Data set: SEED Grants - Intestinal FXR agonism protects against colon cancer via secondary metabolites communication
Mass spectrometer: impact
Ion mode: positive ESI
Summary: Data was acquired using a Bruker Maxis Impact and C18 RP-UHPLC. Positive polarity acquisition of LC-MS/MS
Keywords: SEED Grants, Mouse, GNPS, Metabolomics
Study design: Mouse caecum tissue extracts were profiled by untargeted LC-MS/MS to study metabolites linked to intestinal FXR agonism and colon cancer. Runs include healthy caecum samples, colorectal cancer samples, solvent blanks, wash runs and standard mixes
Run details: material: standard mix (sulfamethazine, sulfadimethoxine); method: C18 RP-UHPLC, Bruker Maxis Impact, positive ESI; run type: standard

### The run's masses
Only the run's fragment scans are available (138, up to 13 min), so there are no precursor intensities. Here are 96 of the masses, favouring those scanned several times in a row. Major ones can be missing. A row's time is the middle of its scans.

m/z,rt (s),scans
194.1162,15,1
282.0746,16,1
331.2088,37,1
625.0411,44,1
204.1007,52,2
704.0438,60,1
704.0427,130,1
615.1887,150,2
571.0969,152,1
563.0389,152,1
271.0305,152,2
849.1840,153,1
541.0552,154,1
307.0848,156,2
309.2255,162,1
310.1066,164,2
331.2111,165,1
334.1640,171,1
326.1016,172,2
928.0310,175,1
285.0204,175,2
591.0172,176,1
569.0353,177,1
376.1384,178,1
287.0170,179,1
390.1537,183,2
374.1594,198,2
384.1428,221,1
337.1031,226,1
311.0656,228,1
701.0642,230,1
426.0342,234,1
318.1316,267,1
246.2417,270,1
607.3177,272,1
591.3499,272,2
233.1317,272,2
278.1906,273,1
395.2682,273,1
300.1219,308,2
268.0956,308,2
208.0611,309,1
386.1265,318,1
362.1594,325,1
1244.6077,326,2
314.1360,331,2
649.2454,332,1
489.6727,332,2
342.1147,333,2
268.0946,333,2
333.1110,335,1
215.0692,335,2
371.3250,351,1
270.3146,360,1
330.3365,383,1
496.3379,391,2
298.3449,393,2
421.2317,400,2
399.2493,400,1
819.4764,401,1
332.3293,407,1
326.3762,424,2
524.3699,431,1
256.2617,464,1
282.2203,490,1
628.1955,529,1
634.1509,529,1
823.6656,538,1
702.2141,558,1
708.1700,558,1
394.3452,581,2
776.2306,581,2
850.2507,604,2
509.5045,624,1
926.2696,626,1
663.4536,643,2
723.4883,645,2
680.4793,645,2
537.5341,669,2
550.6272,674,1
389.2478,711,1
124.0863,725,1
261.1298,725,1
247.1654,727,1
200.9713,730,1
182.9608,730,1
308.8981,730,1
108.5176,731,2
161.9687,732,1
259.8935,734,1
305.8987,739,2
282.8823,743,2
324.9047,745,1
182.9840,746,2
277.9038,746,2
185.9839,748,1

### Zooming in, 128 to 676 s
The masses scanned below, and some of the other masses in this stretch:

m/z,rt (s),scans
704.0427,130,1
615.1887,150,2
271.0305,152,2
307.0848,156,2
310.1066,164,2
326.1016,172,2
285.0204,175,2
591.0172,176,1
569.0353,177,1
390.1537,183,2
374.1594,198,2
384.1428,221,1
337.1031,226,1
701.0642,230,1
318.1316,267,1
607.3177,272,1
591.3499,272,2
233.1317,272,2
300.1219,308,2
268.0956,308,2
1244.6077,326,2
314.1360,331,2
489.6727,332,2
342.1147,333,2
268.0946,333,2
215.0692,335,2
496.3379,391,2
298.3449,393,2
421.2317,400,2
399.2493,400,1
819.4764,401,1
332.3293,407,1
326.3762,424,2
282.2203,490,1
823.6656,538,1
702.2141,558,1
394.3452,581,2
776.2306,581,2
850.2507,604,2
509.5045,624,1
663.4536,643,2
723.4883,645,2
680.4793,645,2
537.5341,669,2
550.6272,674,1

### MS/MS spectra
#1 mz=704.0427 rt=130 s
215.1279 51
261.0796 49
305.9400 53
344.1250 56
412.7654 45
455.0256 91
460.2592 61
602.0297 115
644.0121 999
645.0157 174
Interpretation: Level 4: C19H21ClF3N3O20 | [M+H]+.
Fragment ions: 644.0121 C18H18ClF3NO19+; 215.1279 C11H19O4+

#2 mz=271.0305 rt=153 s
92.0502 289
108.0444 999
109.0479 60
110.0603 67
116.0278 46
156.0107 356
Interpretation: [M+H]+ of sulfamethizole (C9H10N4O2S2); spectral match. n1nc(C)sc1NS(=O)(=O)c1ccc(N)cc1 Stereochemistry is not determined. Class: Benzenoids / Benzene and substituted derivatives.
Fragment ions: 156.0107 C6H6NO2S+ (*S(=O)(=O)c1ccc(N)cc1); 116.0278 C3H6N3S+; 110.0603 C6H8NO+; 108.0444 C6H6NO+; 92.0502 C6H6N+ (*c1ccc(N)cc1)

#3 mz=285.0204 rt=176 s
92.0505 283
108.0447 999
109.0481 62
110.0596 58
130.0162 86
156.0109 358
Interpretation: Sulfachloropyridazine, C10H9ClN4O2S, [M+H]+, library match (level 2). SMILES n1nc(NS(=O)(=O)c2ccc(N)cc2)ccc1Cl A positional isomer or stereoisomer could give the same spectrum.
Fragment ions: 156.0109 C6H6NO2S+ (*S(=O)(=O)c1ccc(N)cc1); 130.0162 C4H5ClN3+ (*Nc1ccc(Cl)nn1); 110.0596 C6H8NO+; 108.0447 C6H6NO+

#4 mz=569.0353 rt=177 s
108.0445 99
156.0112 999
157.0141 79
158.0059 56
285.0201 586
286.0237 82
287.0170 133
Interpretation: Appears at about the same time as scan 3, and together they fit one molecule, C10H9ClN4O2S, as [M+H]+ there and [2M+H]+ here. So this ion is probably C20H19Cl2N8O4S2+.
Fragment ions: 108.0445 C6H6NO+

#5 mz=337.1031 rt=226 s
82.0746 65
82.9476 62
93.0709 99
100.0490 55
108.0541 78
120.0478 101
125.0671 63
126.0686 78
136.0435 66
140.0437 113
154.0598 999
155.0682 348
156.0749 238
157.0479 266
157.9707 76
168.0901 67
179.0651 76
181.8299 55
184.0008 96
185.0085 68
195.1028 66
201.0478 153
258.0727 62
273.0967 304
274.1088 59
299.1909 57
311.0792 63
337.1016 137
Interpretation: Best ion formula, uncertain: C18H18NaO5+. This ion alone may not settle the call. (p = 0.63).
Fragment ions: 337.1016 precursor; 157.0479 C5H10NaO4+; 155.0682 C6H12NaO3+

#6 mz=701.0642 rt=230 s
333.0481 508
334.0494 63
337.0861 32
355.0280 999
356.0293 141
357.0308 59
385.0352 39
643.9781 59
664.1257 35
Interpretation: Precursor ion composition C24H28BrF2N2O15+; no structure assigned.

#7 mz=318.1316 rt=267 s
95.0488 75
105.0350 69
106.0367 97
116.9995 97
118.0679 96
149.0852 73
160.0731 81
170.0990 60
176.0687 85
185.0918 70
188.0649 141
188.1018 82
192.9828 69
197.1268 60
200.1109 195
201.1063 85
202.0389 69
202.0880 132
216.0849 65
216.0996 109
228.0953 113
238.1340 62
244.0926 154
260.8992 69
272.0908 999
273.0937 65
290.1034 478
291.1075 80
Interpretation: Likely formula C17H19NO5 ([M+H]+, ion C17H20NO5+). A better scan would help confirm this. (p = 0.70).
Fragment ions: 290.1034 C15H16NO5+; 272.0908 C15H14NO4+; 95.0488 C6H7O+

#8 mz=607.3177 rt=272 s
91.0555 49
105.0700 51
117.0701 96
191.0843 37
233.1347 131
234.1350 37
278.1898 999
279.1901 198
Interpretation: By mass alone: 117.0701 C9H9+, 105.0700 C8H9+.

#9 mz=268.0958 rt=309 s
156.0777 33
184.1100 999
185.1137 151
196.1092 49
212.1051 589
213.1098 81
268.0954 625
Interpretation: Best ion formula, uncertain: C16H14NO3+. A better scan would help confirm this.

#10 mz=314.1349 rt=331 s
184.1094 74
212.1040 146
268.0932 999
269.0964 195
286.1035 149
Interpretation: Neutral losses: C2H4 to 286.1035, C2H6O to 268.0932. Formula candidates: C13H20N3O6+ 0.26; C11H25NO7P+ 0.13.

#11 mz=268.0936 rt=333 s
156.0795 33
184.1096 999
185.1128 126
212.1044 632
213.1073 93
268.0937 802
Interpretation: Formula candidates: C9H19NO6P+ 0.36.

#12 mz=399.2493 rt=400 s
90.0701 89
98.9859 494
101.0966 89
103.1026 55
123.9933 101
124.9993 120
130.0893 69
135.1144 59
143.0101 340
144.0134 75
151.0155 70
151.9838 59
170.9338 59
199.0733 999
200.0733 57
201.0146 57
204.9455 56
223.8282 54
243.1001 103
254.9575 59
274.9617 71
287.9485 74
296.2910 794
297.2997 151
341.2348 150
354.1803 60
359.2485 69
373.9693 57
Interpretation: Tentatively Tri(butoxyethyl)phosphate, CCCCOCCOP(=O)(OCCOCCCC)OCCOCCCC (C18H39O7P, [M+H]+).

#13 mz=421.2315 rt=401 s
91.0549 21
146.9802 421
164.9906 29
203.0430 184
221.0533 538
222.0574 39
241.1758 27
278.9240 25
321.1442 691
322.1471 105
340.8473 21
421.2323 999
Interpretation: Comes out with scan 12, and together they fit one molecule, C18H39O7P, as [M+H]+ there and [M+Na]+ here. [M+Na]+, C18H39O7P, CCCCOCCOP(=O)(OCCOCCCC)OCCOCCCC, Tri(butoxyethyl)phosphate [level 2]. Class: Organic acids and derivatives > Organic phosphoric acids and derivatives.
Fragment ions: 421.2323 precursor; 321.1442 C12H27NaO6P+; 241.1758 C12H26NaO3+; 203.0430 C6H13NaO4P+

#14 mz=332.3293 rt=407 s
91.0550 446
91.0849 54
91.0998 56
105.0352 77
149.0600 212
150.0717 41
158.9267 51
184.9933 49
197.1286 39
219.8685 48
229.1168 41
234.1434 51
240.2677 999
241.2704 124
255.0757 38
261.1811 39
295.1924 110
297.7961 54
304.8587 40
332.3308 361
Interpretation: [M]+ of C23H42N; probably Benzyl-dimethyl-tetradecylammonium, CCCCCCCCCCCCCC[N+](C)(C)Cc1ccccc1 or a near isomer. (p = 0.78). Likely class: Benzene and substituted derivatives. A better scan would help confirm this.
Fragment ions: 332.3308 precursor; 240.2677 C16H34N+; 91.0550 C7H7+
Structure candidates, most likely first: Benzyl-dimethyl-tetradecylammonium, CCCCCCCCCCCCCC[N+](C)(C)Cc1ccccc1 as [M]+: 0.45; N-benzylhexadecan-1-amine, CCCCCCCCCCCCCCCCNCc1ccccc1 as [M+H]+: 0.03; Piptamine(antibiotic), CCCCCCCCCCCCCCCN(C)Cc1ccccc1 as [M+H]+: 0.03; not listed: 0.49

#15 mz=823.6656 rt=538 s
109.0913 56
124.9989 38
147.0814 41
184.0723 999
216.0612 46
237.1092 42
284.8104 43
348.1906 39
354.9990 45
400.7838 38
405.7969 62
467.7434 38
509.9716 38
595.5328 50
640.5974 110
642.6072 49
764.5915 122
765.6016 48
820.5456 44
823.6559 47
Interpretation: Best ion formula, uncertain: C46H93N2NaO6P+. (p = 0.89).
Fragment ions: 823.6559 precursor; 764.5915 C43H84NNaO6P+; 640.5974 C41H79NNaO2+

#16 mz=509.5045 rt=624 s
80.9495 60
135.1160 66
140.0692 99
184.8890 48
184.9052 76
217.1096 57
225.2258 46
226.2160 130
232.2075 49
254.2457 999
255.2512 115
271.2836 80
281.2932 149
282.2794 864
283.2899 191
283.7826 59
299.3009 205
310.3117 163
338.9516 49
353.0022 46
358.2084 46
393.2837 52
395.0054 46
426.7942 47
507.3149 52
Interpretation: Best ion formula, uncertain: C32H65N2O2+. A better scan would help confirm this.

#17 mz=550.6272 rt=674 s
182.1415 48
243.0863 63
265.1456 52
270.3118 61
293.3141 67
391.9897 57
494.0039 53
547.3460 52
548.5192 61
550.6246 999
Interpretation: Best ion formula, uncertain: C38H80N+.

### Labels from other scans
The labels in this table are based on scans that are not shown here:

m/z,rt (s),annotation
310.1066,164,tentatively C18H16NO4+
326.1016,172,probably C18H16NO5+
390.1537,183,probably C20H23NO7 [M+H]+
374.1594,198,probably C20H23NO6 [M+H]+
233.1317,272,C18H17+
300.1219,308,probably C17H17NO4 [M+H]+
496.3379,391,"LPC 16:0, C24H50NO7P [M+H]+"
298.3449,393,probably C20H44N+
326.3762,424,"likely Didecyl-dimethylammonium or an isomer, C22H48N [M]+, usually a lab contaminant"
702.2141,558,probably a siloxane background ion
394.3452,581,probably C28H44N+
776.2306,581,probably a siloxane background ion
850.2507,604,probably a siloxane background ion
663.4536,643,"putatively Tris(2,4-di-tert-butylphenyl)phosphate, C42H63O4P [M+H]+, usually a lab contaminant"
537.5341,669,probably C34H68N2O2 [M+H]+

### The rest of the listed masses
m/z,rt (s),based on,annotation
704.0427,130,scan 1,probably C19H21ClF3N3O20 [M+H]+
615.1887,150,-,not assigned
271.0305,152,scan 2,"putatively sulfamethizole, C9H10N4O2S2 [M+H]+, often an added standard"
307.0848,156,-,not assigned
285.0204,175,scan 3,"putatively Sulfachloropyridazine, C10H9ClN4O2S [M+H]+, often an added standard"
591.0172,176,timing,"probably [2M+Na]+ of the molecule that gives 285.0204 (putatively Sulfachloropyridazine), often an added standard"
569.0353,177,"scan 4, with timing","probably [2M+H]+ of the molecule that gives 285.0204 (putatively Sulfachloropyridazine), often an added standard"
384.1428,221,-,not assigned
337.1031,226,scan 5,tentatively C18H18NaO5+
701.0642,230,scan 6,C24H28BrF2N2O15+
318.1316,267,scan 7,probably C17H19NO5 [M+H]+
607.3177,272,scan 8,not assigned
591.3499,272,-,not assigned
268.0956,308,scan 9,tentatively C16H14NO3+
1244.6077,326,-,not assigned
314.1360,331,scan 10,not assigned
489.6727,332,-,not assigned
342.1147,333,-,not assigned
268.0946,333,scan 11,not assigned
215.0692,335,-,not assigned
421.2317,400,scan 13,"putatively Tri(butoxyethyl)phosphate, C18H39O7P [M+Na]+, usually a lab contaminant"
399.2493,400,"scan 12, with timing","probably [M+H]+ of the molecule that gives 421.2317 (putatively Tri(butoxyethyl)phosphate), usually a lab contaminant"
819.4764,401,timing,"probably [2M+Na]+ of the molecule that gives 421.2317 (putatively Tri(butoxyethyl)phosphate), usually a lab contaminant"
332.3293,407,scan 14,"likely Benzyl-dimethyl-tetradecylammonium or an isomer, C23H42N [M]+, usually a lab contaminant"
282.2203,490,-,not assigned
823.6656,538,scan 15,tentatively C46H93N2NaO6P+
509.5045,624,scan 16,tentatively C32H65N2O2+
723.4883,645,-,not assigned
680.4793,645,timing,"probably [M+NH4]+ of the molecule that gives 663.4536 (putatively Tris(2,4-di-tert-butylphenyl)phosphate), usually a lab contaminant"
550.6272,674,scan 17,tentatively C38H80N+

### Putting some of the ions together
- At 175 s, 3 masses probably come from one molecule, putatively Sulfachloropyridazine (C10H9ClN4O2S), often an added standard: 285.0204 [M+H]+, 569.0353 [2M+H]+ and 591.0172 [2M+Na]+.
- At 400 s, 3 masses probably come from one molecule, putatively Tri(butoxyethyl)phosphate (C18H39O7P), usually a lab contaminant: 421.2317 [M+Na]+, 399.2493 [M+H]+ and 819.4764 [2M+Na]+.
- At 643 s, 2 masses probably come from one molecule, putatively Tris(2,4-di-tert-butylphenyl)phosphate (C42H63O4P), usually a lab contaminant: 663.4536 [M+H]+ and 680.4793 [M+NH4]+.